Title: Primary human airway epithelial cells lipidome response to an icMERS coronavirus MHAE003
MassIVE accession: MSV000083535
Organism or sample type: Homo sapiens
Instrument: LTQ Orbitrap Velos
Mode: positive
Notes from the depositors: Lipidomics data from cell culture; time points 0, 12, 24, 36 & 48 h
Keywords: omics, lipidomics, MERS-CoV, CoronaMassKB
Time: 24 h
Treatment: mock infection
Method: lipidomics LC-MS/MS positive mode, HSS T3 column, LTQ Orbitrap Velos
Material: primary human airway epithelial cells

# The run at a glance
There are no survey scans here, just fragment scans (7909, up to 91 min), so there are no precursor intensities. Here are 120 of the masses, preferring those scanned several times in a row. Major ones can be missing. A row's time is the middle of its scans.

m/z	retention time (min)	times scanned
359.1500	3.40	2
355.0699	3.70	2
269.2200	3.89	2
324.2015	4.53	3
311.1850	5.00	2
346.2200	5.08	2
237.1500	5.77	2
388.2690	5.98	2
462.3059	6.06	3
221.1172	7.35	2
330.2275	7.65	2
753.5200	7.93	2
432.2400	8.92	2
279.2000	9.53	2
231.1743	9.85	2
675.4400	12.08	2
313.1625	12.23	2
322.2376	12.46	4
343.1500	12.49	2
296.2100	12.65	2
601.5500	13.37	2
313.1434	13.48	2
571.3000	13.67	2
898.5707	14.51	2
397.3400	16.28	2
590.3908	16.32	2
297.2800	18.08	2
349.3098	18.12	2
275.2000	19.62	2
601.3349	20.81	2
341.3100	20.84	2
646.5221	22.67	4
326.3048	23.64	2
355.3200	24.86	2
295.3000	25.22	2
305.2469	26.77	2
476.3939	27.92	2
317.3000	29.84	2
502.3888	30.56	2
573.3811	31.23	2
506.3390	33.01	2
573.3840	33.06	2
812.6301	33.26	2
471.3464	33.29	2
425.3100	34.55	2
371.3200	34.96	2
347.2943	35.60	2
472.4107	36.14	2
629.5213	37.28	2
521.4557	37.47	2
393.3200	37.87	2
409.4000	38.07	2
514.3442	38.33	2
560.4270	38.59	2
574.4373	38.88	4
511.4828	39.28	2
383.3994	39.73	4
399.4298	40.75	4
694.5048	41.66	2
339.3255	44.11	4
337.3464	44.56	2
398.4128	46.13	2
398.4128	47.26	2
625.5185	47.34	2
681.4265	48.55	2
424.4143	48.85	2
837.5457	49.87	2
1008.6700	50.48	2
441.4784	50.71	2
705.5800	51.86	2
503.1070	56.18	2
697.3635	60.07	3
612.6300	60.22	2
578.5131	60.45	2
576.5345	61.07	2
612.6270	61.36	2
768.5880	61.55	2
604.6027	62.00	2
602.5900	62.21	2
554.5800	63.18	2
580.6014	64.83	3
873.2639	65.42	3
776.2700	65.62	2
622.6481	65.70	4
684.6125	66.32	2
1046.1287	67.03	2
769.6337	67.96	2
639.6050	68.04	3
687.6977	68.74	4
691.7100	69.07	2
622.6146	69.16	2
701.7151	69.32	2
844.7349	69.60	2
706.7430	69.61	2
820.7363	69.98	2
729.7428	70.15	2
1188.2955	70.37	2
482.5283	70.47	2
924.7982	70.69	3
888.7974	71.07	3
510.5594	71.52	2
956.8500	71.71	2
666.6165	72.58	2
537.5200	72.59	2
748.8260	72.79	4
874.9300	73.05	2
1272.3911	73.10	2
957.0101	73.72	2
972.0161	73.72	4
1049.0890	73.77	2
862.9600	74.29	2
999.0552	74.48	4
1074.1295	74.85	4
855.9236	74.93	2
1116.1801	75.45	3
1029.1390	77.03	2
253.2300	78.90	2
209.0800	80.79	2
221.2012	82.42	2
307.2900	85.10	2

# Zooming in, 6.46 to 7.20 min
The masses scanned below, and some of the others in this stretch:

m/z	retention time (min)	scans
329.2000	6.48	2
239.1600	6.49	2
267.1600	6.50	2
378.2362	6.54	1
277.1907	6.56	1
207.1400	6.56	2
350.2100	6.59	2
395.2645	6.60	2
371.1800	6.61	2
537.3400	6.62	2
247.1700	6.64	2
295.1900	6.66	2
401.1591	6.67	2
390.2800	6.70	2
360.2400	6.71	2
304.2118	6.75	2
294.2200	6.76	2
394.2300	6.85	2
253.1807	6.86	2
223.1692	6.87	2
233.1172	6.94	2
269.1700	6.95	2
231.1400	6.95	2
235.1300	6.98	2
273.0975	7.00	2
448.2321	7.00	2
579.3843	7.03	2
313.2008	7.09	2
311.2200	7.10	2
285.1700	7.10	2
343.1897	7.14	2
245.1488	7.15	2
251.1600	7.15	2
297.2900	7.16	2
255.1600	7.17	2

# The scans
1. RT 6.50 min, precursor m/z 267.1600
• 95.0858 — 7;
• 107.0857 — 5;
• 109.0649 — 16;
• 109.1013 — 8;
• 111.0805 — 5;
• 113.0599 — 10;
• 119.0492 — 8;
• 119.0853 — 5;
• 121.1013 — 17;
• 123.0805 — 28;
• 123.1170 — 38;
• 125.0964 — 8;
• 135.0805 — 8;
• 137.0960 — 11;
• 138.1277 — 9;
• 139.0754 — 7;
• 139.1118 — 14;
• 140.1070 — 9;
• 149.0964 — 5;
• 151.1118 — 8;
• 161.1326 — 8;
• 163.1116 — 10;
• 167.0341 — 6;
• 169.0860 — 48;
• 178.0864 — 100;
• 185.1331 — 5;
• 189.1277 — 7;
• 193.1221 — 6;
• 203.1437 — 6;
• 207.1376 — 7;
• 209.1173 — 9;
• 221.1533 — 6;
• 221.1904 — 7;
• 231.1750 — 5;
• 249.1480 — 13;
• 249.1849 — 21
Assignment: Ion formula probably C15H23O4+.
Fragment ions:
m/z 95.0858 C7H11+
m/z 107.0857 C8H11+
m/z 109.0649 C7H9O+
m/z 109.1013 C8H13+
m/z 111.0805 C7H11O+
m/z 113.0599 C6H9O2+
m/z 119.0492 C8H7O+
m/z 119.0853 C9H11+
m/z 121.1013 C9H13+
m/z 123.0805 C8H11O+
m/z 123.1170 C9H15+
m/z 125.0964 C8H13O+
m/z 135.0805 C9H11O+
m/z 137.0960 C9H13O+
m/z 139.0754 C8H11O2+
m/z 139.1118 C9H15O+
m/z 149.0964 C10H13O+
m/z 151.1118 C10H15O+
m/z 161.1326 C12H17+
m/z 163.1116 C11H15O+
m/z 167.0341 C8H7O4+
m/z 169.0860 C9H13O3+ (C6H10O lost)
m/z 185.1331 C14H17+
m/z 189.1277 C13H17O+ (C2H6O3 lost)
m/z 193.1221 C12H17O2+ (C3H6O2 lost)
m/z 203.1437 C14H19O+ (CH2O2 + H2O lost)
m/z 207.1376 C13H19O2+ (C2H4O2 lost)
m/z 209.1173 C12H17O3+ (C3H6O lost)
m/z 221.1533 C14H21O2+ (CH2O2 lost)
m/z 249.1480 C15H21O3+ (H2O lost)

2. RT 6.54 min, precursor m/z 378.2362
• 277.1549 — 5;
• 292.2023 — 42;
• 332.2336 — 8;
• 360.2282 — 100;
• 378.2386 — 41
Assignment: Likely formula C20H31N3O4 ([M+H]+, ion C20H32N3O4+).
Fragment ions:
m/z 277.1549 C15H21N2O3+
m/z 292.2023 C16H26N3O2+ (C4H6O2 lost)
m/z 332.2336 C19H30N3O2+ (CH2O2 lost)
m/z 360.2282 C20H30N3O3+ (H2O lost)
m/z 378.2386 C20H32N3O4+ precursor
Possible structures for C20H31N3O4 [M+H]+ (probability):
CC(C)(C)C(=O)Nc1cc(NC(=O)C(C)(C)C)cc(NC(=O)C(C)(C)O)c1 (in silico) 0.15
not listed 0.85

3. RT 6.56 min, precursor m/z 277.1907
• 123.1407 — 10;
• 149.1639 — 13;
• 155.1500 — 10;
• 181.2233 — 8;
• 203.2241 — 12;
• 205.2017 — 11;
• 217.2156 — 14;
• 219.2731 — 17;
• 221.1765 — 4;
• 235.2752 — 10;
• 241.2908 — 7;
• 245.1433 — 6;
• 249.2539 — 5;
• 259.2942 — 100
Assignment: Ion formula probably C16H25N2O2+. This scan alone may not settle the call. Some main peaks are unassigned, so the spectrum may be mixed.

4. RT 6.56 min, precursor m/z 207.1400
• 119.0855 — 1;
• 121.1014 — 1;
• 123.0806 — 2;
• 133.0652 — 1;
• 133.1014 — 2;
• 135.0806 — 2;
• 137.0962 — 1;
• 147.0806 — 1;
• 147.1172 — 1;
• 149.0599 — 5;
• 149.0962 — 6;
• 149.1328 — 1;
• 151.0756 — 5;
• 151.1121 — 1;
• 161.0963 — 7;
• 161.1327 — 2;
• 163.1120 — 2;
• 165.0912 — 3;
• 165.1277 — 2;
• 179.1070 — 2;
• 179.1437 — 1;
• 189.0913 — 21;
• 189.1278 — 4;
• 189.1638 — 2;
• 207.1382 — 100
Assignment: The ion is C13H19O2+.
Fragment ions:
m/z 119.0855 C9H11+ (C4H8O2 lost)
m/z 121.1014 C9H13+ (C4H6O2 lost)
m/z 123.0806 C8H11O+ (C5H8O lost)
m/z 133.0652 C9H9O+ (C4H10O lost)
m/z 133.1014 C10H13+ (C3H6O2 lost)
m/z 135.0806 C9H11O+ (C4H8O lost)
m/z 137.0962 C9H13O+ (C4H6O lost)
m/z 147.0806 C10H11O+ (C3H8O lost)
m/z 147.1172 C11H15+ (C2H4O2 lost)
m/z 149.0599 C9H9O2+ (C4H10 lost)
m/z 149.0962 C10H13O+ (C3H6O lost)
m/z 149.1328 C11H17+ (C2H2O2 lost)
m/z 151.0756 C9H11O2+ (C4H8 lost)
m/z 151.1121 C10H15O+ (C3H4O lost)
m/z 161.0963 C11H13O+ (C2H6O lost)
m/z 161.1327 C12H17+ (CH2O2 lost)
m/z 163.1120 C11H15O+ (C2H4O lost)
m/z 165.0912 C10H13O2+ (C3H6 lost)
m/z 165.1277 C11H17O+ (C2H2O lost)
m/z 179.1070 C11H15O2+ (C2H4 lost)
m/z 179.1437 C12H19O+ (CO lost)
m/z 189.1278 C13H17O+ (H2O lost)
m/z 207.1382 C13H19O2+ precursor

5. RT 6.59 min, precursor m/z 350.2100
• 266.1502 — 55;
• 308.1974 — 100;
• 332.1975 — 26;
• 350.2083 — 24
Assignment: Likely formula C18H27N3O4 ([M+H]+, ion C18H28N3O4+).
Fragment ions:
m/z 266.1502 C13H20N3O3+ (C5H8O lost)
m/z 308.1974 C16H26N3O3+ (C2H2O lost)
m/z 332.1975 C18H26N3O3+ (H2O lost)
m/z 350.2083 C18H28N3O4+ precursor

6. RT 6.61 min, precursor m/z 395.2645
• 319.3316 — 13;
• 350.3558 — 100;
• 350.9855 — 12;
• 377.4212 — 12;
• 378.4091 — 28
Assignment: Ion formula probably C20H35N4O4+. Some main peaks are unassigned, so the spectrum may be mixed.

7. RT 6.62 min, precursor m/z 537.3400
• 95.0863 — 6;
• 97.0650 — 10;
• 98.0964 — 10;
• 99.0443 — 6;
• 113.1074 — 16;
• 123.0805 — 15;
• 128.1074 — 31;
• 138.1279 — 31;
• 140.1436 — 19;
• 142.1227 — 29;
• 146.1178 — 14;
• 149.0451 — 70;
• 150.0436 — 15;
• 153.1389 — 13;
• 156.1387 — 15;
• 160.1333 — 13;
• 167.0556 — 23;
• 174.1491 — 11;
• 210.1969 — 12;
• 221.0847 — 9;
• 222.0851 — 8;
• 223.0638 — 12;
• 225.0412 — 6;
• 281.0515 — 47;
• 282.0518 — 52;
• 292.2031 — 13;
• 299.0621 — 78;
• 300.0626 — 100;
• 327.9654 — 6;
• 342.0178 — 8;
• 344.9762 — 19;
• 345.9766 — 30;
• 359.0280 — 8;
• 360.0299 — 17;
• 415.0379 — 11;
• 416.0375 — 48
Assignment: Fragments with one fitting formula: 153.1389 C9H17N2+, 140.1436 C9H18N+, 138.1279 C9H16N+, 113.1074 C6H13N2+, 98.0964 C6H12N+, 95.0863 C7H11+.

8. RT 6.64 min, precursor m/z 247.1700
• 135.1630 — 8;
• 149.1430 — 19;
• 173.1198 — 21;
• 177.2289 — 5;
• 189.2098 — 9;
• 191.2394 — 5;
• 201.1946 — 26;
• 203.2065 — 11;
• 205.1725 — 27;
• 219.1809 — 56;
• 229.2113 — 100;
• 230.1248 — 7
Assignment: Ion formula probably C16H23O2+. This scan alone may not settle the call. Some main peaks are unassigned, so the spectrum may be mixed.

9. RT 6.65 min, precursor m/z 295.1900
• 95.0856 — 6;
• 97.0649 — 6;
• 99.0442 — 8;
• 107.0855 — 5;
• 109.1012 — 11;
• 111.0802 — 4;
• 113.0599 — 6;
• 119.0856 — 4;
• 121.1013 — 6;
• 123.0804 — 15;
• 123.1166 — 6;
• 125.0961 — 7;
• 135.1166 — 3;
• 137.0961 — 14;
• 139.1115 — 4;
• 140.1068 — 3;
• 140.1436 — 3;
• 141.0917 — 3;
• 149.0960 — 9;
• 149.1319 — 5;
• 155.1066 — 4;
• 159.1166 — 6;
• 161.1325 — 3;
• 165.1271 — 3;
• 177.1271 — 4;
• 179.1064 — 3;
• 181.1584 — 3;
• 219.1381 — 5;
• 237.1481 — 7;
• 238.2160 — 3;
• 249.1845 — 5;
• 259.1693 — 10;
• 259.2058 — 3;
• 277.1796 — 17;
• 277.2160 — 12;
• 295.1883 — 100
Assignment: The ion is C17H27O4+.
Fragment ions:
m/z 95.0856 C7H11+
m/z 97.0649 C6H9O+
m/z 99.0442 C5H7O2+
m/z 107.0855 C8H11+
m/z 109.1012 C8H13+
m/z 111.0802 C7H11O+
m/z 113.0599 C6H9O2+
m/z 119.0856 C9H11+
m/z 121.1013 C9H13+
m/z 123.0804 C8H11O+
m/z 123.1166 C9H15+
m/z 125.0961 C8H13O+
m/z 135.1166 C10H15+
m/z 137.0961 C9H13O+
m/z 139.1115 C9H15O+
m/z 141.0917 C8H13O2+
m/z 149.0960 C10H13O+
m/z 149.1319 C11H17+
m/z 155.1066 C9H15O2+
m/z 159.1166 C12H15+
m/z 161.1325 C12H17+
m/z 165.1271 C11H17O+
m/z 177.1271 C12H17O+
m/z 179.1064 C11H15O2+
m/z 181.1584 C12H21O+
m/z 219.1381 C14H19O2+ (C3H8O2 lost)
m/z 237.1481 C14H21O3+ (C3H6O lost)
m/z 249.1845 C16H25O2+ (CH2O2 lost)
m/z 259.1693 C17H23O2+ (2 H2O lost)
m/z 277.1796 C17H25O3+ (H2O lost)
m/z 295.1883 C17H27O4+ precursor

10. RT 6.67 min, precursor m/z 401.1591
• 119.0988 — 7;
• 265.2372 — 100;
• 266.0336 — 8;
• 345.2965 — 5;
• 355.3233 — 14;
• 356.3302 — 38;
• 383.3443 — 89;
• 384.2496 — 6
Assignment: Ion formula probably C22H25O7+. This scan alone may not settle the call. Some main peaks are unassigned, so the spectrum may be mixed.

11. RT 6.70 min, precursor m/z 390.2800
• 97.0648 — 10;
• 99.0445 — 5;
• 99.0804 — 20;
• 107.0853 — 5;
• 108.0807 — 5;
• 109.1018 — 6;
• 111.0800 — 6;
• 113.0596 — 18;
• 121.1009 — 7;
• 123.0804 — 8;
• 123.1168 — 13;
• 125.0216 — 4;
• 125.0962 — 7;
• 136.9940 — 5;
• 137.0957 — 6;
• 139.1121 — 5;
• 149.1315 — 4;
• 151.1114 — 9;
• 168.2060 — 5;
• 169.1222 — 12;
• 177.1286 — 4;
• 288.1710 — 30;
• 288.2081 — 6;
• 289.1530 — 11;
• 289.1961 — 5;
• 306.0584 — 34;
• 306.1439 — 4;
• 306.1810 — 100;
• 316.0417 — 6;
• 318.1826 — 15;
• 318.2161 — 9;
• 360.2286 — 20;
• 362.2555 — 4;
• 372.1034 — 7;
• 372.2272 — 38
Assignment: Fragments with one fitting formula: 123.1168 C9H15+, 121.1009 C9H13+, 109.1018 C8H13+, 99.0445 C5H7O2+.

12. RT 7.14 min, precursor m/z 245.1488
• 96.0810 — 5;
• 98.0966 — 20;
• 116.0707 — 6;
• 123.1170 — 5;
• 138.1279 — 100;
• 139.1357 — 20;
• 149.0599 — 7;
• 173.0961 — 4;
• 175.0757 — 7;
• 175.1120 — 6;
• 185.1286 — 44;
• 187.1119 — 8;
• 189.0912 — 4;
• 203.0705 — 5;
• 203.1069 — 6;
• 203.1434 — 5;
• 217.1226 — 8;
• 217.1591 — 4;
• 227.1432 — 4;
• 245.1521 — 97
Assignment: Tentative formulas, best first: C11H21N2O4+ 0.41. Precursor loses C2H4O2 to 185.1286. Fragments with one fitting formula: 138.1279 C9H16N+, 116.0707 C5H10NO2+, 98.0966 C6H12N+.

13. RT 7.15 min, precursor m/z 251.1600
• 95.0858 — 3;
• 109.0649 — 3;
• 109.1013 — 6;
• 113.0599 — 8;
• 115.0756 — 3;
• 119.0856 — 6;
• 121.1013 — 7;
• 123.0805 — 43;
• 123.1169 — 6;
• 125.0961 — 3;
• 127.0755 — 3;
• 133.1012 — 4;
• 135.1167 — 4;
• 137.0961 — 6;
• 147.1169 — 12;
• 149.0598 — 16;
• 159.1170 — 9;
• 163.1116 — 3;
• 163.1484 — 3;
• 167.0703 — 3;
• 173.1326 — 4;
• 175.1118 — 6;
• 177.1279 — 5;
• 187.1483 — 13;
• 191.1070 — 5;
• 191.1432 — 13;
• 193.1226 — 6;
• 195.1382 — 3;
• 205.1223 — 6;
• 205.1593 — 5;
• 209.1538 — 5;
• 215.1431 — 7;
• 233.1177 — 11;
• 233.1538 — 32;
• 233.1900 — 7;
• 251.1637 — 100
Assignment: Fragments with one fitting formula: 123.1169 C9H15+, 109.1013 C8H13+.

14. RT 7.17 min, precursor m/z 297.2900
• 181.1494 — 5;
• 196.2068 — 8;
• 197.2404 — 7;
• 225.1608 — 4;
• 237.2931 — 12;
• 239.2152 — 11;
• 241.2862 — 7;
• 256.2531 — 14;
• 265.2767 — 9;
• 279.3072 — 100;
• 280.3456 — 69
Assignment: The ion is C18H37N2O+. This scan alone may not settle the call. Some main peaks are unassigned, so the spectrum may be mixed.

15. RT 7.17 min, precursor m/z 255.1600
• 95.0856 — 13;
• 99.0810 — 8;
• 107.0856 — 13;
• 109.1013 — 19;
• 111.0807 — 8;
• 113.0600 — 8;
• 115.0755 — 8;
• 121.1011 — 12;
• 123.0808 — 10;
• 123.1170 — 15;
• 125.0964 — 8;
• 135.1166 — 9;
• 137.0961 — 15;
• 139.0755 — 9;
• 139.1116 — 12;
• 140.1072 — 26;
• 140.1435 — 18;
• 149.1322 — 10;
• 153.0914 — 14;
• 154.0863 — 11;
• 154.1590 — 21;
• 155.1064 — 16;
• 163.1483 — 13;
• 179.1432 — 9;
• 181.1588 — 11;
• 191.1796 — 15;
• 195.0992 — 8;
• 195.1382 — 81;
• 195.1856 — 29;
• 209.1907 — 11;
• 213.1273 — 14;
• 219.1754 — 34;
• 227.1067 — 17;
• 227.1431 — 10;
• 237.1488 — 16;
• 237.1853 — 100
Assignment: Ion formula probably C14H23O4+. The call may need more than this one scan.

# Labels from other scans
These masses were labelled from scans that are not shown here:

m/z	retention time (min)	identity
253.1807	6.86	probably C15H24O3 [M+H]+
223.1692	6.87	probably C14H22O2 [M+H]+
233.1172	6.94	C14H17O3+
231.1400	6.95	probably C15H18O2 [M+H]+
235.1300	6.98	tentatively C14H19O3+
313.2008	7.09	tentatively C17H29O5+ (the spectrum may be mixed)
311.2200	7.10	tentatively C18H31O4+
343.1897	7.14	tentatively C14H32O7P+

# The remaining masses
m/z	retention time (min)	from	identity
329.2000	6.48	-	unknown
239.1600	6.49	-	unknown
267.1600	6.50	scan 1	tentatively C15H23O4+
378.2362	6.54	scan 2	probably C20H31N3O4 [M+H]+
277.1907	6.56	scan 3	tentatively C16H25N2O2+ (the spectrum may be mixed)
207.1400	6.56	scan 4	C13H19O2+
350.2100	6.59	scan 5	probably C18H27N3O4 [M+H]+
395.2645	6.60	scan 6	tentatively C20H35N4O4+ (the spectrum may be mixed)
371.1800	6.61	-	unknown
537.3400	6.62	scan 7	unknown
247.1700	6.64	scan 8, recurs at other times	tentatively C16H23O2+ (the spectrum may be mixed) (perhaps background, or a peak's tail)
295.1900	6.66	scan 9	C17H27O4+
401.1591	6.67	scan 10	tentatively C22H25O7+ (the spectrum may be mixed)
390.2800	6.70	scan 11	unknown
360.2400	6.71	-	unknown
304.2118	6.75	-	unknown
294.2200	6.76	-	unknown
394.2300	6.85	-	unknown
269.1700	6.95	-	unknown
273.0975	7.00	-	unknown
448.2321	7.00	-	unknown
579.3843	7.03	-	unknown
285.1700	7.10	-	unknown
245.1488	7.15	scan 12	unknown
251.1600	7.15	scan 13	unknown
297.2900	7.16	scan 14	probably C18H37N2O+ (the spectrum may be mixed)
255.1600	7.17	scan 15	tentatively C14H23O4+